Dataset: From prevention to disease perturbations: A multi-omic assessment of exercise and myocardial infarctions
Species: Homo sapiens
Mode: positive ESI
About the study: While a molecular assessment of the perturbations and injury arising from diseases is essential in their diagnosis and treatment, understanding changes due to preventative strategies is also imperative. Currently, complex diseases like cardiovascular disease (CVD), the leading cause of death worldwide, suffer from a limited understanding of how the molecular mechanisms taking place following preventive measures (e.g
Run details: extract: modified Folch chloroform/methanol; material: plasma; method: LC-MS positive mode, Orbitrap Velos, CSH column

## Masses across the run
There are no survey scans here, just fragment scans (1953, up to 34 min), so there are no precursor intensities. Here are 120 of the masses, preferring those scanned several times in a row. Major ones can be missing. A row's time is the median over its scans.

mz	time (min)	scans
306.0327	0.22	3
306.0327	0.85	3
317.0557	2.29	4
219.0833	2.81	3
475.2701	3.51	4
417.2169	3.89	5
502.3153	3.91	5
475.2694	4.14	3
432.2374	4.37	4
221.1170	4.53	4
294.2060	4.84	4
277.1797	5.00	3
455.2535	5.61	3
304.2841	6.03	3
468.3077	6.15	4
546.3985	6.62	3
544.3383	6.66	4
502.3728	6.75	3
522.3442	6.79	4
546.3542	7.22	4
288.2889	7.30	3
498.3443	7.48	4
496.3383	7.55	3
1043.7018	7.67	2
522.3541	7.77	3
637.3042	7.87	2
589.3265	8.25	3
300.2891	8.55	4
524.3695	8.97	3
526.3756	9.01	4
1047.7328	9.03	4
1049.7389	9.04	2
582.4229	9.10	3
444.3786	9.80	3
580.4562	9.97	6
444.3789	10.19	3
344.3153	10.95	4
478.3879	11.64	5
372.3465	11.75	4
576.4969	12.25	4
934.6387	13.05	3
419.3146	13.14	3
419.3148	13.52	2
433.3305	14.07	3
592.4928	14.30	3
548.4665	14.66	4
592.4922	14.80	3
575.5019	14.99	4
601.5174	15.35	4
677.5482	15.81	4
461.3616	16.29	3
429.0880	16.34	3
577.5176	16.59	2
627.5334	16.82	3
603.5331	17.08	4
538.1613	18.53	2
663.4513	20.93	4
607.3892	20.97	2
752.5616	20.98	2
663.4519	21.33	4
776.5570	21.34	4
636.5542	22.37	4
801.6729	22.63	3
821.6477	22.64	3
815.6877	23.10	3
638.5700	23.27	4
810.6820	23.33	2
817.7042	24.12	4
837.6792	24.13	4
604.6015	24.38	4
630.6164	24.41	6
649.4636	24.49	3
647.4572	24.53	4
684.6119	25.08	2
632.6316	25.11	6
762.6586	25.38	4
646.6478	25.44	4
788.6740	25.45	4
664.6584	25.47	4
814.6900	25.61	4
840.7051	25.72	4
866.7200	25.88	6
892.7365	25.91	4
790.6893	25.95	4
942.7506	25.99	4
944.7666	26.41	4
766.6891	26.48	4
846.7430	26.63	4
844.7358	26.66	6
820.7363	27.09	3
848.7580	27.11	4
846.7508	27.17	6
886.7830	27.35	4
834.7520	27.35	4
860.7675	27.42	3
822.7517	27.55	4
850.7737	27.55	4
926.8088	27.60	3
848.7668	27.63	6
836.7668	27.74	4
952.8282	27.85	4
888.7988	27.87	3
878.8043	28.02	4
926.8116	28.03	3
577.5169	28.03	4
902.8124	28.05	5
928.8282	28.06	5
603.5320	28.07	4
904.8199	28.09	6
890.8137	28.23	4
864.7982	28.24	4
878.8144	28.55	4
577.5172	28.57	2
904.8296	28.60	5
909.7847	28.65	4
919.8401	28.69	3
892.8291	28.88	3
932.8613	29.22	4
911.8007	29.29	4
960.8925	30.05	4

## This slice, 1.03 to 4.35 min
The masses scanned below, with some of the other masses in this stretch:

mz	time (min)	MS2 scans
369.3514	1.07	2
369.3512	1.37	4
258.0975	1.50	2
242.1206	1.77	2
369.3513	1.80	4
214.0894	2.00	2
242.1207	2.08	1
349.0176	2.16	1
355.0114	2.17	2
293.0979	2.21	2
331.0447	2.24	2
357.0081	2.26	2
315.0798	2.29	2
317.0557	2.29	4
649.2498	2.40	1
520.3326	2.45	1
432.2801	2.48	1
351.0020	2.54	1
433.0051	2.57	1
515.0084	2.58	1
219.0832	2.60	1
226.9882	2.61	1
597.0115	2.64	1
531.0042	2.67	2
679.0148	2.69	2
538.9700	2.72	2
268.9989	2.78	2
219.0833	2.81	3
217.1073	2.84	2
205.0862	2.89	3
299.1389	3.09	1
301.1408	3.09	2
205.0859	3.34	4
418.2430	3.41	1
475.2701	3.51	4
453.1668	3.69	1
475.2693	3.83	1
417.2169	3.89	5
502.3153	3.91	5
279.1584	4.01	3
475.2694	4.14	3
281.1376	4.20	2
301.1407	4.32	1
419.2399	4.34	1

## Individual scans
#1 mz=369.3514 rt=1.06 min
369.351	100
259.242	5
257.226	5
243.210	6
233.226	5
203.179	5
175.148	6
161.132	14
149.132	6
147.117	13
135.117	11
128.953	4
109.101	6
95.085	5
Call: The ion is C27H45+. Likely class: Steroids and steroid derivatives.
Annotated peaks:
  m/z 95.085 C7H11+
  m/z 109.101 C8H13+
  m/z 135.117 C10H15+
  m/z 147.117 C11H15+
  m/z 149.132 C11H17+
  m/z 161.132 C12H17+
  m/z 175.148 C13H19+ (loss of C14H26)
  m/z 203.179 C15H23+ (loss of C12H22)
  m/z 233.226 C17H29+ (loss of C10H16)
  m/z 243.210 C18H27+ (loss of C9H18)
  m/z 257.226 C19H29+ (loss of C8H16)
  m/z 259.242 C19H31+ (loss of C8H14)
  m/z 369.351 C27H45+ precursor

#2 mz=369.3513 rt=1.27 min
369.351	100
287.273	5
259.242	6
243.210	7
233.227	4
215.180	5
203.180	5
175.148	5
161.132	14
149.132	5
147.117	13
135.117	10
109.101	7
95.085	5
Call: The ion is C27H45+. Likely class: Steroids and steroid derivatives.
Annotated peaks:
  m/z 95.085 C7H11+
  m/z 109.101 C8H13+
  m/z 135.117 C10H15+
  m/z 147.117 C11H15+
  m/z 149.132 C11H17+
  m/z 161.132 C12H17+
  m/z 175.148 C13H19+ (loss of C14H26)
  m/z 203.180 C15H23+ (loss of C12H22)
  m/z 215.180 C16H23+ (loss of C11H22)
  m/z 233.227 C17H29+ (loss of C10H16)
  m/z 243.210 C18H27+ (loss of C9H18)
  m/z 259.242 C19H31+ (loss of C8H14)
  m/z 287.273 C21H35+ (loss of C6H10)
  m/z 369.351 C27H45+ precursor

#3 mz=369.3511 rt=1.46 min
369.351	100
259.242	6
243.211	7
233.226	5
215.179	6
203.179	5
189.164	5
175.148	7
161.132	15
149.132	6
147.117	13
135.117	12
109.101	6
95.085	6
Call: The ion is C27H45+. Likely class: Steroids and steroid derivatives.
Annotated peaks:
  m/z 95.085 C7H11+
  m/z 109.101 C8H13+
  m/z 135.117 C10H15+
  m/z 147.117 C11H15+
  m/z 149.132 C11H17+
  m/z 161.132 C12H17+
  m/z 175.148 C13H19+ (loss of C14H26)
  m/z 189.164 C14H21+ (loss of C13H24)
  m/z 203.179 C15H23+ (loss of C12H22)
  m/z 215.179 C16H23+ (loss of C11H22)
  m/z 233.226 C17H29+ (loss of C10H16)
  m/z 243.211 C18H27+ (loss of C9H18)
  m/z 259.242 C19H31+ (loss of C8H14)
  m/z 369.351 C27H45+ precursor

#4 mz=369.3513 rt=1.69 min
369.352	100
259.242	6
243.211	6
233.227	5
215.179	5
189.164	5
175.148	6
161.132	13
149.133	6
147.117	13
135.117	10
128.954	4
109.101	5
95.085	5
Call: The ion is C27H45+. Likely class: Steroids and steroid derivatives.
Annotated peaks:
  m/z 95.085 C7H11+
  m/z 109.101 C8H13+
  m/z 135.117 C10H15+
  m/z 147.117 C11H15+
  m/z 149.133 C11H17+
  m/z 161.132 C12H17+
  m/z 175.148 C13H19+ (loss of C14H26)
  m/z 189.164 C14H21+ (loss of C13H24)
  m/z 215.179 C16H23+ (loss of C11H22)
  m/z 233.227 C17H29+ (loss of C10H16)
  m/z 243.211 C18H27+ (loss of C9H18)
  m/z 259.242 C19H31+ (loss of C8H14)
  m/z 369.352 C27H45+ precursor

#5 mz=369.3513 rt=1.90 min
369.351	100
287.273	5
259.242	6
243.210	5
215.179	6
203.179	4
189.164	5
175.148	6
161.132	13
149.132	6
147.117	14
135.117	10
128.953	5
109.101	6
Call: The ion is C27H45+. Likely class: Steroids and steroid derivatives.
Annotated peaks:
  m/z 109.101 C8H13+
  m/z 135.117 C10H15+
  m/z 147.117 C11H15+
  m/z 149.132 C11H17+
  m/z 161.132 C12H17+
  m/z 175.148 C13H19+ (loss of C14H26)
  m/z 189.164 C14H21+ (loss of C13H24)
  m/z 203.179 C15H23+ (loss of C12H22)
  m/z 215.179 C16H23+ (loss of C11H22)
  m/z 243.210 C18H27+ (loss of C9H18)
  m/z 259.242 C19H31+ (loss of C8H14)
  m/z 287.273 C21H35+ (loss of C6H10)
  m/z 369.351 C27H45+ precursor

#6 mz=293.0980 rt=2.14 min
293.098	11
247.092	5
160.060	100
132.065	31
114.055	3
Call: [M+H]+ of C10H16N2O8: EDTA, O=C(O)CN(CCN(CC(=O)O)CC(=O)O)CC(=O)O. Likely class: Carboxylic acids and derivatives.
Annotated peaks:
  m/z 132.065 C5H10NO3+ (loss of C5H7NO5)
  m/z 160.060 C6H10NO4+ (*CCN(CC(=O)O)CC(=O)O)
  m/z 247.092 C9H15N2O6+ (loss of CH2O2)
  m/z 293.098 C10H17N2O8+ precursor
Structure candidates for C10H16N2O8 [M+H]+, most likely first:
  EDTA, O=C(O)CN(CCN(CC(=O)O)CC(=O)O)CC(=O)O, p=94%
  other, p=6%

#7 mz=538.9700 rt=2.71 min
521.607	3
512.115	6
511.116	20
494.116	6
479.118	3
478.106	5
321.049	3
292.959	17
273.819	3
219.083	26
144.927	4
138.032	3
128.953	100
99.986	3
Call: Reads as inorganic or metal-containing ion.

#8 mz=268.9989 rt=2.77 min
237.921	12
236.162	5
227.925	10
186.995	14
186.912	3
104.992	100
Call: Reads as salt cluster ion (C6H9O6Na4+).

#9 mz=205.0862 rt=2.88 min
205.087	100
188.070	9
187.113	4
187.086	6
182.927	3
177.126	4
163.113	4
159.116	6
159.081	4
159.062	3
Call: Tentative composition C12H13O3+. This scan alone may not settle the call.

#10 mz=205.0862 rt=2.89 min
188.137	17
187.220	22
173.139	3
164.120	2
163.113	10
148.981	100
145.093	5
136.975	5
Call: Tentative composition C12H13O3+. This scan alone may not settle the call. Some main peaks are unassigned, so the spectrum may be mixed.

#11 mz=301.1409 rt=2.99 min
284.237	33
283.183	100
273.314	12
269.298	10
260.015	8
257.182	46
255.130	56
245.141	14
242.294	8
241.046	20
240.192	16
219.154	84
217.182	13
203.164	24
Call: The ion is C16H22NaO4+. This ion alone may not settle the call.

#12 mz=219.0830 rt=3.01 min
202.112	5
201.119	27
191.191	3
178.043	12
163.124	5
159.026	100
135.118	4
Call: Candidate ion formulas, none certain: C13H15OS+, score 0.25. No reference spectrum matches.

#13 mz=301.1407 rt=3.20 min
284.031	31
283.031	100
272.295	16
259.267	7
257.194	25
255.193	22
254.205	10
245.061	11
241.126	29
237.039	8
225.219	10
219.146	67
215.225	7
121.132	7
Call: The ion is C16H22NaO4+. This ion alone may not settle the call.

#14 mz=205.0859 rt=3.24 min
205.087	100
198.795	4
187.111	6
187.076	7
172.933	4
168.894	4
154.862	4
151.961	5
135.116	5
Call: Tentative composition C12H13O3+. This scan alone may not settle the call.

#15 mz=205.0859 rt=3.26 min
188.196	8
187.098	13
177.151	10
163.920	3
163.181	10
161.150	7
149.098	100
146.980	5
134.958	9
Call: Tentative composition C12H13O3+. This scan alone may not settle the call. Some main peaks are unassigned, so the spectrum may be mixed.

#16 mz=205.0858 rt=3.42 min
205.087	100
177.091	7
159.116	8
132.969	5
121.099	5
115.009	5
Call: Tentative composition C12H13O3+. This scan alone may not settle the call.

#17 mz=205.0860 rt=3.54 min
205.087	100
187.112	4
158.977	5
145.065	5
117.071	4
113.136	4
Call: Tentative composition C12H13O3+. This scan alone may not settle the call.

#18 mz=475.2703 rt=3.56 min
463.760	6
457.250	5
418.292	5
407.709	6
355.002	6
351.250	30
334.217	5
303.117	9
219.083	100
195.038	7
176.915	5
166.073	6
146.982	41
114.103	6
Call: Tentative composition C28H35N4O3+. This scan alone may not settle the call.

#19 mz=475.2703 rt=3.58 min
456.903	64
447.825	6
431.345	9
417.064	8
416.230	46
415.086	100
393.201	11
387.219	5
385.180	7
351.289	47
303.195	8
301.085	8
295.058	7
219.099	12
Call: Tentative composition C28H35N4O3+. This scan alone may not settle the call. Some main peaks are unassigned, so the spectrum may be mixed.

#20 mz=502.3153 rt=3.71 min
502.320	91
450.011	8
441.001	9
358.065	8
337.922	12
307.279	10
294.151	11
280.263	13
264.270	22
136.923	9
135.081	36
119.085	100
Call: By mass alone: 135.081 C9H11O+, 119.085 C9H11+. No formula scored well. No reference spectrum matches.

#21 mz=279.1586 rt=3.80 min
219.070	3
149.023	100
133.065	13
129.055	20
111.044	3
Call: Ion C16H23O4+, likely [M+H]+ of C16H22O4; structure open.
Annotated peaks:
  m/z 129.055 C6H9O3+ (loss of C10H14O)
  m/z 133.065 C9H9O+ (loss of C7H14O3)
  m/z 149.023 C8H5O3+ (loss of C8H18O)

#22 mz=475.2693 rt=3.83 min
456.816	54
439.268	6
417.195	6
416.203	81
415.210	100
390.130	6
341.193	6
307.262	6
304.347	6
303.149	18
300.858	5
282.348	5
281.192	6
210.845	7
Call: Tentative composition C28H35N4O3+. This scan alone may not settle the call.

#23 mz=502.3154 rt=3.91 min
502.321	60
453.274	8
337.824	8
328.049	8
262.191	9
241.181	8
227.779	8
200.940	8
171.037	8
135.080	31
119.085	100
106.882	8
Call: By mass alone: 135.080 C9H11O+, 119.085 C9H11+. No formula scored well. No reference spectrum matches.

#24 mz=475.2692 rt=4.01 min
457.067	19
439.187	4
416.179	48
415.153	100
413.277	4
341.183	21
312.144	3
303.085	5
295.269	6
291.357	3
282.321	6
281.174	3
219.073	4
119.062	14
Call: Tentative composition C28H35N4O3+. This scan alone may not settle the call. Some main peaks are unassigned, so the spectrum may be mixed.

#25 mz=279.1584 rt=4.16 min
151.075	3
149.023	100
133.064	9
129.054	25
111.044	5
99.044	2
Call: Ion C16H23O4+, likely [M+H]+ of C16H22O4; structure open. Likely class: Benzene and substituted derivatives.
Annotated peaks:
  m/z 111.044 C6H7O2+ (loss of C10H16O2)
  m/z 129.054 C6H9O3+ (loss of C10H14O)
  m/z 133.064 C9H9O+ (loss of C7H14O3)
  m/z 149.023 C8H5O3+ (loss of C8H18O)
Structure candidates for C16H22O4 [M+H]+, most likely first:
  Diisobutyl phthalate, CC(C)COC(=O)c1ccccc1C(=O)OCC(C)C, p=18%
  Dibutyl phthalate, CCCCOC(=O)c1ccccc1C(=O)OCCCC, p=5%
  Octyl hydrogen phthalate, CCCCCCCCOC(=O)c1ccccc1C(=O)O, p=5%
  other, p=72%

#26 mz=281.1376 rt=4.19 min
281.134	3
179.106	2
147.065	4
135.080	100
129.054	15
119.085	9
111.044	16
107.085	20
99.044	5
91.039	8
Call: The ion is C15H21O5+.
Annotated peaks:
  m/z 91.039 C3H7O3+ (loss of C12H14O2)
  m/z 99.044 C5H7O2+ (loss of C10H14O3)
  m/z 107.085 C8H11+ (loss of C7H10O5)
  m/z 111.044 C6H7O2+ (loss of C9H14O3)
  m/z 119.085 C9H11+ (loss of C6H10O5)
  m/z 129.054 C6H9O3+ (loss of C9H12O2)
  m/z 135.080 C9H11O+ (loss of C6H10O4)
  m/z 147.065 C6H11O4+ (loss of C9H10O)
Structure candidates for C15H22O6 [M+H-H2O]+, most likely first:
  Cc1ccc(C2OC(CO)C(O)C(C(O)CO)O2)cc1C, p=10%
  Cc1ccc(C2OCC(O)C(C(O)C(O)CO)O2)cc1C, p=5%
  other, p=85%

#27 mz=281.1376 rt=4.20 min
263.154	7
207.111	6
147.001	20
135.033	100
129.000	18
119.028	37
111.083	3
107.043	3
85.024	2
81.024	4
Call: The ion is C15H21O5+. This scan alone may not settle the call. Some main peaks are unassigned, so the spectrum may be mixed.

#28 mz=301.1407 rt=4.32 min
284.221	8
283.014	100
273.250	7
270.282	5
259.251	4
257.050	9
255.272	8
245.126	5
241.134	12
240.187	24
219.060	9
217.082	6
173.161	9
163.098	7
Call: Tentative composition C16H22NaO4+. This scan alone may not settle the call.

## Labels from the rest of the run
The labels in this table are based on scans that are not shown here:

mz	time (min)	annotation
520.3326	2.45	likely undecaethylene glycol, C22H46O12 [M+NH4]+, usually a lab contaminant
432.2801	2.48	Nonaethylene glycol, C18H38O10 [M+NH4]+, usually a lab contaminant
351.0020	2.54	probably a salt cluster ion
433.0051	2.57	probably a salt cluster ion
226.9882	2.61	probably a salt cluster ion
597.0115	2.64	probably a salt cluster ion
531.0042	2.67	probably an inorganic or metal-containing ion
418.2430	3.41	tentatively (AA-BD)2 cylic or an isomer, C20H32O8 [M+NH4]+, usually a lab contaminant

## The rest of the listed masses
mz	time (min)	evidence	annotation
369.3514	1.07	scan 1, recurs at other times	C27H45+ (perhaps background, or a peak's tail)
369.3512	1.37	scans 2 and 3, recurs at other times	C27H45+ (perhaps background, or a peak's tail)
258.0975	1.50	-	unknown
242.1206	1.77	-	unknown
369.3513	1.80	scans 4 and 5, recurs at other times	C27H45+ (perhaps background, or a peak's tail)
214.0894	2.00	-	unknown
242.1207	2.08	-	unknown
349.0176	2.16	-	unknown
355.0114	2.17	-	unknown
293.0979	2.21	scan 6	EDTA, C10H16N2O8 [M+H]+, usually a lab contaminant
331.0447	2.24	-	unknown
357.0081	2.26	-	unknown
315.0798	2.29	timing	probably [M+Na]+ of the molecule that gives 293.0979 (EDTA), usually a lab contaminant
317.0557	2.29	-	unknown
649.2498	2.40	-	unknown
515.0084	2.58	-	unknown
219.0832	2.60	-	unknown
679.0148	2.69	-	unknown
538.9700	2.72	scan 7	probably an inorganic or metal-containing ion
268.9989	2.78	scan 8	probably a salt cluster ion
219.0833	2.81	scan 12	unknown
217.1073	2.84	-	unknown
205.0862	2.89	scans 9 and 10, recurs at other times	tentatively C12H13O3+ (perhaps background, or a peak's tail)
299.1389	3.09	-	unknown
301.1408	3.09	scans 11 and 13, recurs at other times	probably C16H22NaO4+ (perhaps background, or a peak's tail)
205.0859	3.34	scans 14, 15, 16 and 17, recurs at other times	tentatively C12H13O3+ (perhaps background, or a peak's tail)
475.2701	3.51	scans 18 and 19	tentatively C28H35N4O3+
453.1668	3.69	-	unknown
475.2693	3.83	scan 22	tentatively C28H35N4O3+
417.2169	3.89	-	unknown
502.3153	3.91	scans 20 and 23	unknown
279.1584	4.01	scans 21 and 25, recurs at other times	probably C16H22O4 [M+H]+ (perhaps background, or a peak's tail)
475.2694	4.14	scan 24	tentatively C28H35N4O3+ (the spectrum may be mixed)
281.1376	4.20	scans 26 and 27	C15H21O5+
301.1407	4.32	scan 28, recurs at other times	tentatively C16H22NaO4+ (perhaps background, or a peak's tail)
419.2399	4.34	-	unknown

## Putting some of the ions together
- At 2.21 min, 2 masses probably come from one molecule, EDTA (C10H16N2O8), usually a lab contaminant: 293.0979 [M+H]+ and 315.0798 [M+Na]+.